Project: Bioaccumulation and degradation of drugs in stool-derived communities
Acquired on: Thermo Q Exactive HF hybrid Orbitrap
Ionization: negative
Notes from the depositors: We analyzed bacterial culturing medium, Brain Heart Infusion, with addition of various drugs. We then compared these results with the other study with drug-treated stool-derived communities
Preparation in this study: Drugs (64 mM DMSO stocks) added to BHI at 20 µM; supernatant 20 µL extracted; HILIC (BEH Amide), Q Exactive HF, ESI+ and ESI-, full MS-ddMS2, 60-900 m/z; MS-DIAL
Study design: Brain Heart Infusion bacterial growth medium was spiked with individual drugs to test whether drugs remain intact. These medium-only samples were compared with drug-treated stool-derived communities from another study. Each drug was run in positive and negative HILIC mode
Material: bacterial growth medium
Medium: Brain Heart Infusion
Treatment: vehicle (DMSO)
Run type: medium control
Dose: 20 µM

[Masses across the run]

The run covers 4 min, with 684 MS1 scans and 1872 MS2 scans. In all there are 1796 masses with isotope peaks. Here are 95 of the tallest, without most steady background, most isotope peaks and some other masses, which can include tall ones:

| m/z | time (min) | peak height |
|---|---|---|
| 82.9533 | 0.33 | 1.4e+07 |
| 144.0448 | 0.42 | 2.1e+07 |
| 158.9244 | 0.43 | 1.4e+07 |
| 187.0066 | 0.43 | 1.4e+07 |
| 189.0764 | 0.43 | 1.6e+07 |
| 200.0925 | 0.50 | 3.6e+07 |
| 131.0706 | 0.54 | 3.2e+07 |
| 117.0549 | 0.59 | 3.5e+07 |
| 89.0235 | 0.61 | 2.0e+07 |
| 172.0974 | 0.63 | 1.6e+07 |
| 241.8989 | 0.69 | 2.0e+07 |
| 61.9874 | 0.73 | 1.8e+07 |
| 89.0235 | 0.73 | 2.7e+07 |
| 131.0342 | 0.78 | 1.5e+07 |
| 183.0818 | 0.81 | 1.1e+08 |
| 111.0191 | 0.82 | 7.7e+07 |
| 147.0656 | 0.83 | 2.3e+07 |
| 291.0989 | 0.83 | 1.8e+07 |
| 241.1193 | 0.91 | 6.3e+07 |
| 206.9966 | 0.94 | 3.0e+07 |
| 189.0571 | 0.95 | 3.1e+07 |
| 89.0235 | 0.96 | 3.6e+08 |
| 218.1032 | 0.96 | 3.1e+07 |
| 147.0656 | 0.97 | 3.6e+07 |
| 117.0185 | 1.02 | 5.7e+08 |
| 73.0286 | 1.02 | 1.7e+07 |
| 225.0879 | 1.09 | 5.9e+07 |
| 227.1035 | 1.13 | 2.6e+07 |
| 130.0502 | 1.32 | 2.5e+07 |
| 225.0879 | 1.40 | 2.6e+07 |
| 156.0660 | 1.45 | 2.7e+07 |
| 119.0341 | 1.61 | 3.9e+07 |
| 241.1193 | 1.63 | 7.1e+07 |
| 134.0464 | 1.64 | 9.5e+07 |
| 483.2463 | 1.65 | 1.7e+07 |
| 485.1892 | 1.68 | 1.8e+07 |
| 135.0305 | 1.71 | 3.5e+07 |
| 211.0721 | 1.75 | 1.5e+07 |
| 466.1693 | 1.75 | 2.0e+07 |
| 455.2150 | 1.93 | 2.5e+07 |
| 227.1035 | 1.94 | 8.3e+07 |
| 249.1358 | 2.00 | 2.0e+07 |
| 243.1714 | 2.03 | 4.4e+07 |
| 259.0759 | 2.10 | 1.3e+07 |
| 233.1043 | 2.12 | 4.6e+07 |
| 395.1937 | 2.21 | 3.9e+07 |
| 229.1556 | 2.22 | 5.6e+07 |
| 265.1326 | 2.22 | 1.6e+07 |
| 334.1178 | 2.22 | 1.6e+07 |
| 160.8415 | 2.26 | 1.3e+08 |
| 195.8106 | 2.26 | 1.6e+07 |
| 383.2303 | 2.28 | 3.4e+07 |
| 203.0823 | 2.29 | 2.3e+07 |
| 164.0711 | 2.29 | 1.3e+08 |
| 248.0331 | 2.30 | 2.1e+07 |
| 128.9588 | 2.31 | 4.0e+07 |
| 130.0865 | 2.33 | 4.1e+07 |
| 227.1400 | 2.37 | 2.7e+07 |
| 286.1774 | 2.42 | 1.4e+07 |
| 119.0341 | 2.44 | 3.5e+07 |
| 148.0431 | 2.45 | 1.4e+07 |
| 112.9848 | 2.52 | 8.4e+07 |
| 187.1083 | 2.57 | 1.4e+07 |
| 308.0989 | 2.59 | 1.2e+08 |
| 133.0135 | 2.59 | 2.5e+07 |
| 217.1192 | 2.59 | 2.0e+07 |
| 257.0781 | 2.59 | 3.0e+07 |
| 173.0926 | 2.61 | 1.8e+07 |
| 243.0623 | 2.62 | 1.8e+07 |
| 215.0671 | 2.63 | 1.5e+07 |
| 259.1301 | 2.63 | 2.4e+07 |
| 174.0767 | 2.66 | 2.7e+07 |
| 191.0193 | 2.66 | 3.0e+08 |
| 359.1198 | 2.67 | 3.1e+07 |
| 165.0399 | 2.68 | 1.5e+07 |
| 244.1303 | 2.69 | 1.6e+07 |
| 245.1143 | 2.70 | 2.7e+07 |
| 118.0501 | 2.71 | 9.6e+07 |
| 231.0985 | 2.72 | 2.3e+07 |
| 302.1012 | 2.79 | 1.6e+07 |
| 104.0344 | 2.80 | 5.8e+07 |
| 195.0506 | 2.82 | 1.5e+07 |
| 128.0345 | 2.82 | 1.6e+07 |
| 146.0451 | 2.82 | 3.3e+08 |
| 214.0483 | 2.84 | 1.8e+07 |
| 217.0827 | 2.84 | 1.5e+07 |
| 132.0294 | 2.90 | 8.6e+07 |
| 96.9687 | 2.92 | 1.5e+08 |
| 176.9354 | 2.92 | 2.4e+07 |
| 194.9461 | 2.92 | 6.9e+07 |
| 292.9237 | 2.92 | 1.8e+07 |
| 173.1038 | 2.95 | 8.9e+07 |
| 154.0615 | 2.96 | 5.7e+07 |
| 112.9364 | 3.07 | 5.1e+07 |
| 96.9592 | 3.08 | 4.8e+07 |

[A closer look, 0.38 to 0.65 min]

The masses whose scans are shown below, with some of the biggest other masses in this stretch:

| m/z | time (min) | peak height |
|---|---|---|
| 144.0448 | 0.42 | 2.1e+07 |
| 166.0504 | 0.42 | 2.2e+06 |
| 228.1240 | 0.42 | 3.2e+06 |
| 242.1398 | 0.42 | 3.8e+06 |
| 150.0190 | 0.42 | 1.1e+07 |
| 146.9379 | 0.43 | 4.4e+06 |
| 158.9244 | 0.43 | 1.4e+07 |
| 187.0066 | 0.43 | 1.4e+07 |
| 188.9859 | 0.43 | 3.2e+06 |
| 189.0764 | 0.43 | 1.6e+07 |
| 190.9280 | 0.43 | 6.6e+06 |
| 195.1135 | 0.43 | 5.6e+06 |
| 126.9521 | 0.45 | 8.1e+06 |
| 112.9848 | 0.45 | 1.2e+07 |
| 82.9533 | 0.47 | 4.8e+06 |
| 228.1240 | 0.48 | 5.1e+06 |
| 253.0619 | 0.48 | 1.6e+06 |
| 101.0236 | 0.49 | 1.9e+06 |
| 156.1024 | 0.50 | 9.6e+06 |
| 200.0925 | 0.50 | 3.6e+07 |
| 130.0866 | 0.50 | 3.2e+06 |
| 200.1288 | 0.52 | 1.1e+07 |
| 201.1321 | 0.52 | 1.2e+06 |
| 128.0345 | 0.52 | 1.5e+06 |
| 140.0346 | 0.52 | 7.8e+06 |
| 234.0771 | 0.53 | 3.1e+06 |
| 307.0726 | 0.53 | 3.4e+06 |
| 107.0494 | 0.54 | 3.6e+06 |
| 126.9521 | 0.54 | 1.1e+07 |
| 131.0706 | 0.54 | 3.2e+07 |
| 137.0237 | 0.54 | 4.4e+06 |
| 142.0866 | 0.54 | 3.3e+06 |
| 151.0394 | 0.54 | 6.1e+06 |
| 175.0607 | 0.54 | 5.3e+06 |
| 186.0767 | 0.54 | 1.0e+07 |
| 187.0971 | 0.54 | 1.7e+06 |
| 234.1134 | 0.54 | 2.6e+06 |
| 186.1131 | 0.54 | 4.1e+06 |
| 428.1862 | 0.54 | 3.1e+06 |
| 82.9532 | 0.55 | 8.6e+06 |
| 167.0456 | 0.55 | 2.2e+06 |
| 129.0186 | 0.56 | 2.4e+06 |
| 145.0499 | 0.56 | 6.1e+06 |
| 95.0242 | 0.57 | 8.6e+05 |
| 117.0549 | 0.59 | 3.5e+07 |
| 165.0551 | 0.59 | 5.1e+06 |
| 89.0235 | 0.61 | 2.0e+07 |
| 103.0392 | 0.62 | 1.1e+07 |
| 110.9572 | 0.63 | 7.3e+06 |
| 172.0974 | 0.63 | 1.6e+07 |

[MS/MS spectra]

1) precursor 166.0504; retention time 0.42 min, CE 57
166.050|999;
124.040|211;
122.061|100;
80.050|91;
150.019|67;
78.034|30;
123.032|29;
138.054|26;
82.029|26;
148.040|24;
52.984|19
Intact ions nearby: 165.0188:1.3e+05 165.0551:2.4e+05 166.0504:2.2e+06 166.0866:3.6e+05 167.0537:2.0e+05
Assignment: C8H8NO3-; most likely C8H9NO3 as [M-H]-. No structure assigned. Confidence 1.00.

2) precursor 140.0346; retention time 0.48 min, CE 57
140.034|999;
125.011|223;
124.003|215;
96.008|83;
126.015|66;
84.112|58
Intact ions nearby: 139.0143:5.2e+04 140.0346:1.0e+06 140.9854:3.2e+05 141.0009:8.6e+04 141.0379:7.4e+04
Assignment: Ion formula probably C6H6NO3-. Confidence 0.65.

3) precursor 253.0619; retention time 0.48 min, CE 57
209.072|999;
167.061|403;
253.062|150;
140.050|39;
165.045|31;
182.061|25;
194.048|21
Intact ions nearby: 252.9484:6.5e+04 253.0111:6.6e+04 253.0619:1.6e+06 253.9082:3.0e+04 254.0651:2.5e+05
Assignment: Losses from the precursor: CO2 to 209.072, C3H2O3 to 167.061. [M-H]- of C14H10N2O3; best candidate, uncertain: 9H-Pyrido(3,4-b)indole-3-carboxylic acid, 1-acetyl-, CC(=O)c1nc(C(=O)O)cc2c1[nH]c1ccccc12. Confidence 0.65. Likely class: Harmala alkaloids.
Structure candidates for C14H10N2O3 [M-H]-, most likely first: 9H-Pyrido(3,4-b)indole-3-carboxylic acid, 1-acetyl-, CC(=O)c1nc(C(=O)O)cc2c1[nH]c1ccccc12: 65%; 1-acetylpyrido[3,4-b]indole-1-carboxylic acid, CC(=O)C1(C(=O)O)N=CC=C2C1=Nc1ccccc12: 6%; 6-acetyl-9H-pyrido[3,4-b]indole-3-carboxylic acid, CC(=O)c1ccc2[nH]c3cnc(C(=O)O)cc3c2c1: 3%; none of these: 26%

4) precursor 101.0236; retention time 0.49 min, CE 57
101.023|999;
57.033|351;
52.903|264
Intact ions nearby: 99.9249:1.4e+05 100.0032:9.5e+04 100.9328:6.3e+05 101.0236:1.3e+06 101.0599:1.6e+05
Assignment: The ion is C4H5O3-. Confidence 1.00.

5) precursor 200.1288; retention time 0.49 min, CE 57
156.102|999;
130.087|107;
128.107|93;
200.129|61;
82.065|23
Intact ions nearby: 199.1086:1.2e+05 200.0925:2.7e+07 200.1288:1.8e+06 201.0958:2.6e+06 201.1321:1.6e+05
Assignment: C10H18NO3-; most likely C10H19NO3 as [M-H]-. No structure assigned. Confidence 0.87. Likely class: Carboxylic acids and derivatives. The spectrum may be mixed.

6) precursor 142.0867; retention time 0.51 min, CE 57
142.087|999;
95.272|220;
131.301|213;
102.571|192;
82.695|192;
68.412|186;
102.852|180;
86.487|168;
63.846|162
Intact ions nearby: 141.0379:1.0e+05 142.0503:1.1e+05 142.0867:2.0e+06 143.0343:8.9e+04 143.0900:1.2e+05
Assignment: The ion is C7H12NO2-. May be an in-source fragment. Some main peaks are unassigned, so the spectrum may be mixed.

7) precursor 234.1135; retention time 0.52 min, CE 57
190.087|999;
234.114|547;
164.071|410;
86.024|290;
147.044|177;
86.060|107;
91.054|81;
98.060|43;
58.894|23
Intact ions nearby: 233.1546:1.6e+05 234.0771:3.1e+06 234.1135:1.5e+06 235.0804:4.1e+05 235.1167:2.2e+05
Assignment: [M-H]- of C13H17NO3, probably Phe-C4:0, CCCC(=O)NC(Cc1ccccc1)C(=O)O. Confidence 0.76. Likely class: Carboxylic acids and derivatives. The spectrum may be mixed.
Structure candidates for C13H17NO3 [M-H]-, most likely first: Phe-C4:0, CCCC(=O)NC(Cc1ccccc1)C(=O)O: 76%; 2-(2-methylpropanoylamino)-3-phenylpropanoic acid, CC(C)C(=O)NC(Cc1ccccc1)C(=O)O: 10%; none of these: 14%

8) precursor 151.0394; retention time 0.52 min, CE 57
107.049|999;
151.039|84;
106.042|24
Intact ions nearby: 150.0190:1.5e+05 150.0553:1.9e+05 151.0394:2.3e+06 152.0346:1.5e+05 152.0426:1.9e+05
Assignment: Losses from the precursor: CO2 to 107.049. C8H7O3-; most likely C8H8O3 as [M-H]-. No structure assigned. Confidence 0.87. Likely class: Benzene and substituted derivatives.
Structure candidates for C8H8O3 [M-H]-, most likely first: 2-Hydroxyphenylacetic acid, O=C(O)Cc1ccccc1O: 28%; 4-hydroxy-3-methylbenzoic acid, Cc1cc(C(=O)O)ccc1O: 8%; 3-Methylsalicylic acid, Cc1cccc(C(=O)O)c1O: 7%; 6-Methylsalicylic acid, Cc1cccc(O)c1C(=O)O: 6%; 5-Methylsalicylic acid, Cc1ccc(O)c(C(=O)O)c1: 4%; none of these: 47%

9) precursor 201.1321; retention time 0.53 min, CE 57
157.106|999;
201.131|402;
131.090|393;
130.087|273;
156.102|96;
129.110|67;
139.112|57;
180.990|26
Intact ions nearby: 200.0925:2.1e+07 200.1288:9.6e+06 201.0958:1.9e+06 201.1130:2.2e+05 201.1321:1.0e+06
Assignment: The ion is C10H18NO3-. The selected precursor is its M+1 isotope peak. The spectrum may be mixed.

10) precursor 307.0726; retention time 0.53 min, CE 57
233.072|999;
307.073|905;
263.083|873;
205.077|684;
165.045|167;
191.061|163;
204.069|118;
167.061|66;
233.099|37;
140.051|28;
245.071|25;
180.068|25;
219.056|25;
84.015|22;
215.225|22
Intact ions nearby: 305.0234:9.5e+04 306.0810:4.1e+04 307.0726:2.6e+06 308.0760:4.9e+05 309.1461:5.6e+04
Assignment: Losses from the precursor: CO2 to 263.083, C2H2O3 to 233.072. [M-H]- of C17H12N2O4, probably Flazin, O=C(O)c1cc2c([nH]c3ccccc32)c(-c2ccc(CO)o2)n1. Confidence 0.75. Likely class: Harmala alkaloids.
Structure candidates for C17H12N2O4 [M-H]-, most likely first: Flazin, O=C(O)c1cc2c([nH]c3ccccc32)c(-c2ccc(CO)o2)n1: 75%; none of these: 25%

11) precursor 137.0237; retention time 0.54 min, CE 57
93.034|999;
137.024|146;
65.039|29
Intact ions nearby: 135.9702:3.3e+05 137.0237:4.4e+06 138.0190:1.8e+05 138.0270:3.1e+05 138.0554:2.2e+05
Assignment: Losses from the precursor: CO2 to 93.034. [M-H]- of C7H6O3; best candidate, uncertain: Salicylic acid, O=C(O)c1ccccc1O. Confidence 0.54.
Structure candidates for C7H6O3 [M-H]-, most likely first: Salicylic acid, O=C(O)c1ccccc1O: 54%; 4-Hydroxybenzoic acid, O=C(O)c1ccc(O)cc1: 13%; 5-oxocyclohexa-1,3-diene-1-carboxylic acid, O=C1C=CC=C(C(=O)O)C1: 4%; none of these: 29%

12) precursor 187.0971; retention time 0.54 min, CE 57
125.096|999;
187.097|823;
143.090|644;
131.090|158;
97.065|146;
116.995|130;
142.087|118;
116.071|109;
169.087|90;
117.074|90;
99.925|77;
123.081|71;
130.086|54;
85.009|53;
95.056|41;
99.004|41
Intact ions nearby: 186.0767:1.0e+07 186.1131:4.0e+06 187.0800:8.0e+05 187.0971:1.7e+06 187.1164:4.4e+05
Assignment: [M-H]- of C9H16O4, probably Azelaic acid, O=C(O)CCCCCCCC(=O)O.

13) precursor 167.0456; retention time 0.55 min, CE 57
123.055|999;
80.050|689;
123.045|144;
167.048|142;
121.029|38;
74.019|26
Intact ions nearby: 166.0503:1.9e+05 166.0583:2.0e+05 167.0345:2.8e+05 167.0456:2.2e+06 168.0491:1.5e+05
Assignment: C7H7N2O3-; most likely C7H8N2O3 as [M-H]-. No structure assigned. Confidence 0.98.

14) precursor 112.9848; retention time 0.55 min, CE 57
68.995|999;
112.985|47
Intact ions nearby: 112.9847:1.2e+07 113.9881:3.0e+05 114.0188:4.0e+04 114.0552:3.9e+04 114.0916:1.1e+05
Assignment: Losses from the precursor: CO2 to 68.995. [M-H]- of C2HF3O2, probably Trifluoroacetic acid, O=C(O)C(F)(F)F. Confidence 0.78. Likely class: Carboxylic acids and derivatives. This scan alone may not settle the call.
Structure candidates for C2HF3O2 [M-H]-, most likely first: Trifluoroacetic acid, O=C(O)C(F)(F)F: 78%; none of these: 22%

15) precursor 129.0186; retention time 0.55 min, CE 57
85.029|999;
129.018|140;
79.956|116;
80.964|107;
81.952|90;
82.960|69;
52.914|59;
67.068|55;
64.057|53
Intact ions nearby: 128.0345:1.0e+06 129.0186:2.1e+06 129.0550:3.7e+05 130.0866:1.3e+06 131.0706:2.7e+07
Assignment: Losses from the precursor: CO2 to 85.029. C5H5O4-; most likely C5H6O4 as [M-H]-. No structure assigned. Confidence 0.80.
Structure candidates for C5H6O4 [M-H]-, most likely first: Citraconic acid, CC(=CC(=O)O)C(=O)O: 11%; Itaconic acid, C=C(CC(=O)O)C(=O)O: 7%; 2-(4-oxooxetan-2-yl)acetic acid, O=C(O)CC1CC(=O)O1: 5%; 3-acetyloxirane-2-carboxylic acid, CC(=O)C1OC1C(=O)O: 3%; none of these: 74%

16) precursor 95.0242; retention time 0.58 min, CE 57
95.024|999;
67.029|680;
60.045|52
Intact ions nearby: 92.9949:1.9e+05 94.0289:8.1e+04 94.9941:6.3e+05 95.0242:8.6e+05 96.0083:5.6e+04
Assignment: Losses from the precursor: CO to 67.029. Ion formula probably C4H3N2O-. This scan alone may not settle the call. Confidence 0.74.
Structure candidates for C4H4N2O [M-H]-, most likely first: 1H-pyrimidin-6-one, O=c1ccnc[nH]1: 14%; none of these: 86%

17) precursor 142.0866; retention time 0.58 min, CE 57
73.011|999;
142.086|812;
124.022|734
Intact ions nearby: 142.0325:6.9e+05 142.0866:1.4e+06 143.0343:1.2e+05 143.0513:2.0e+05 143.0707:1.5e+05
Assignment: Ion formula probably C7H12NO2-. This scan alone may not settle the call.

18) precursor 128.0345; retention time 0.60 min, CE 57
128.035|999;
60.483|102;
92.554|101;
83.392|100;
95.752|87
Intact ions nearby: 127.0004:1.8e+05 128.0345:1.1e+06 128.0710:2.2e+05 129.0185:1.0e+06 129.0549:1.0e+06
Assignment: Ion formula probably C5H6NO3-. This scan alone may not settle the call.

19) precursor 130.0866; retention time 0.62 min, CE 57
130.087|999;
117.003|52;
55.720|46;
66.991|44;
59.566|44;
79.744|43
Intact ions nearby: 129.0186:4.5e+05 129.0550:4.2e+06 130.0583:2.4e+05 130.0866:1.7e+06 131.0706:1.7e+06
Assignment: The ion is C6H12NO2-. This scan alone may not settle the call.

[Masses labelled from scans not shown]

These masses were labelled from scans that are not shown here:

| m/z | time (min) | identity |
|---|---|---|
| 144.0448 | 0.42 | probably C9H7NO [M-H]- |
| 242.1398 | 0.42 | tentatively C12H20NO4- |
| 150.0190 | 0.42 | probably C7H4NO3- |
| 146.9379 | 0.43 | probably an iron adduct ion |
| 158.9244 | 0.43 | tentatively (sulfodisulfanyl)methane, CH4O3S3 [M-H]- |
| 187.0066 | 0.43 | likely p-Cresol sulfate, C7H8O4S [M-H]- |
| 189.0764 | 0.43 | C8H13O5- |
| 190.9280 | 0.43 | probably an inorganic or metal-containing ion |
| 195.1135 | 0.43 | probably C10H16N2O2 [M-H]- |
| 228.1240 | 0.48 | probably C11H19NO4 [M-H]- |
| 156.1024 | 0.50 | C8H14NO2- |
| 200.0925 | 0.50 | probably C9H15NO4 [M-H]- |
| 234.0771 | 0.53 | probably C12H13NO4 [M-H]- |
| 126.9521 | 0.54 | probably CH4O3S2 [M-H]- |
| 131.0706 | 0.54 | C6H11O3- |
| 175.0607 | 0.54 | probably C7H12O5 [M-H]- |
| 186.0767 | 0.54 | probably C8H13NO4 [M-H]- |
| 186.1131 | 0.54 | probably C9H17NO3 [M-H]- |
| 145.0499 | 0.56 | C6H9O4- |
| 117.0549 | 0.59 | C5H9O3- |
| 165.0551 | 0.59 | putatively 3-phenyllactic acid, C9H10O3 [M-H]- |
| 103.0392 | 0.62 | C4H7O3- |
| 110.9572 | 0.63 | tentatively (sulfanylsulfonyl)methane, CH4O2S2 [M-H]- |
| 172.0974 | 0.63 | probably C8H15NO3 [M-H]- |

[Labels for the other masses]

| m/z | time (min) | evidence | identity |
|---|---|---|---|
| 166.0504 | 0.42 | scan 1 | probably C8H9NO3 [M-H]- |
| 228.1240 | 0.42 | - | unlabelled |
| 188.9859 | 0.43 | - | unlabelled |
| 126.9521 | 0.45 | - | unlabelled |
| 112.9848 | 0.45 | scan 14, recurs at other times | likely Trifluoroacetic acid, C2HF3O2 [M-H]-, usually a lab contaminant (perhaps background, or a peak's tail) |
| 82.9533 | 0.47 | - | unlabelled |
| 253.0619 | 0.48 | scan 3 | tentatively 9H-Pyrido(3,4-b)indole-3-carboxylic acid, 1-acetyl-, C14H10N2O3 [M-H]- |
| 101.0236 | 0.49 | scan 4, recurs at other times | C4H5O3- (perhaps background, or a peak's tail) |
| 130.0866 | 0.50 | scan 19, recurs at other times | probably C6H12NO2- (perhaps background, or a peak's tail) |
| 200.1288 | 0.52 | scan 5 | probably C10H19NO3 [M-H]- (the spectrum may be mixed) |
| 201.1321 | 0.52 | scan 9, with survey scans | probably an isotope peak of 200.1288 |
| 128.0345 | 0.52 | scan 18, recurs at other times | tentatively C5H6NO3- (perhaps background, or a peak's tail) |
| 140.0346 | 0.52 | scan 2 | tentatively C6H6NO3- |
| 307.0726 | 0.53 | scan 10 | likely Flazin, C17H12N2O4 [M-H]- |
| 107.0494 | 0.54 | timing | probably an in-source fragment of the molecule that gives 151.0394 (C8H8O3) |
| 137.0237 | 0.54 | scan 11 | tentatively Salicylic acid, C7H6O3 [M-H]- |
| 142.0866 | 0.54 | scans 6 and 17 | probably C7H12NO2- (the spectrum may be mixed) |
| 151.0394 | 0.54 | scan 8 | probably C8H8O3 [M-H]- |
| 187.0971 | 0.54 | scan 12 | likely Azelaic acid, C9H16O4 [M-H]- |
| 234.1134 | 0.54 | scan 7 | likely Phe-C4:0, C13H17NO3 [M-H]- (the spectrum may be mixed) |
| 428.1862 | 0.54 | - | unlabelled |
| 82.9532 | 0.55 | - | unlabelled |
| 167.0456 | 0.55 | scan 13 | probably C7H8N2O3 [M-H]- |
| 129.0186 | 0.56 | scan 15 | probably C5H6O4 [M-H]- |
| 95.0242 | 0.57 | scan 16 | tentatively C4H3N2O- |
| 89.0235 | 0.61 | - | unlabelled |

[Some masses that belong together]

- At 0.54 min, 2 masses probably come from one molecule, C8H8O3: 151.0394 [M-H]- and 107.0494 fragment.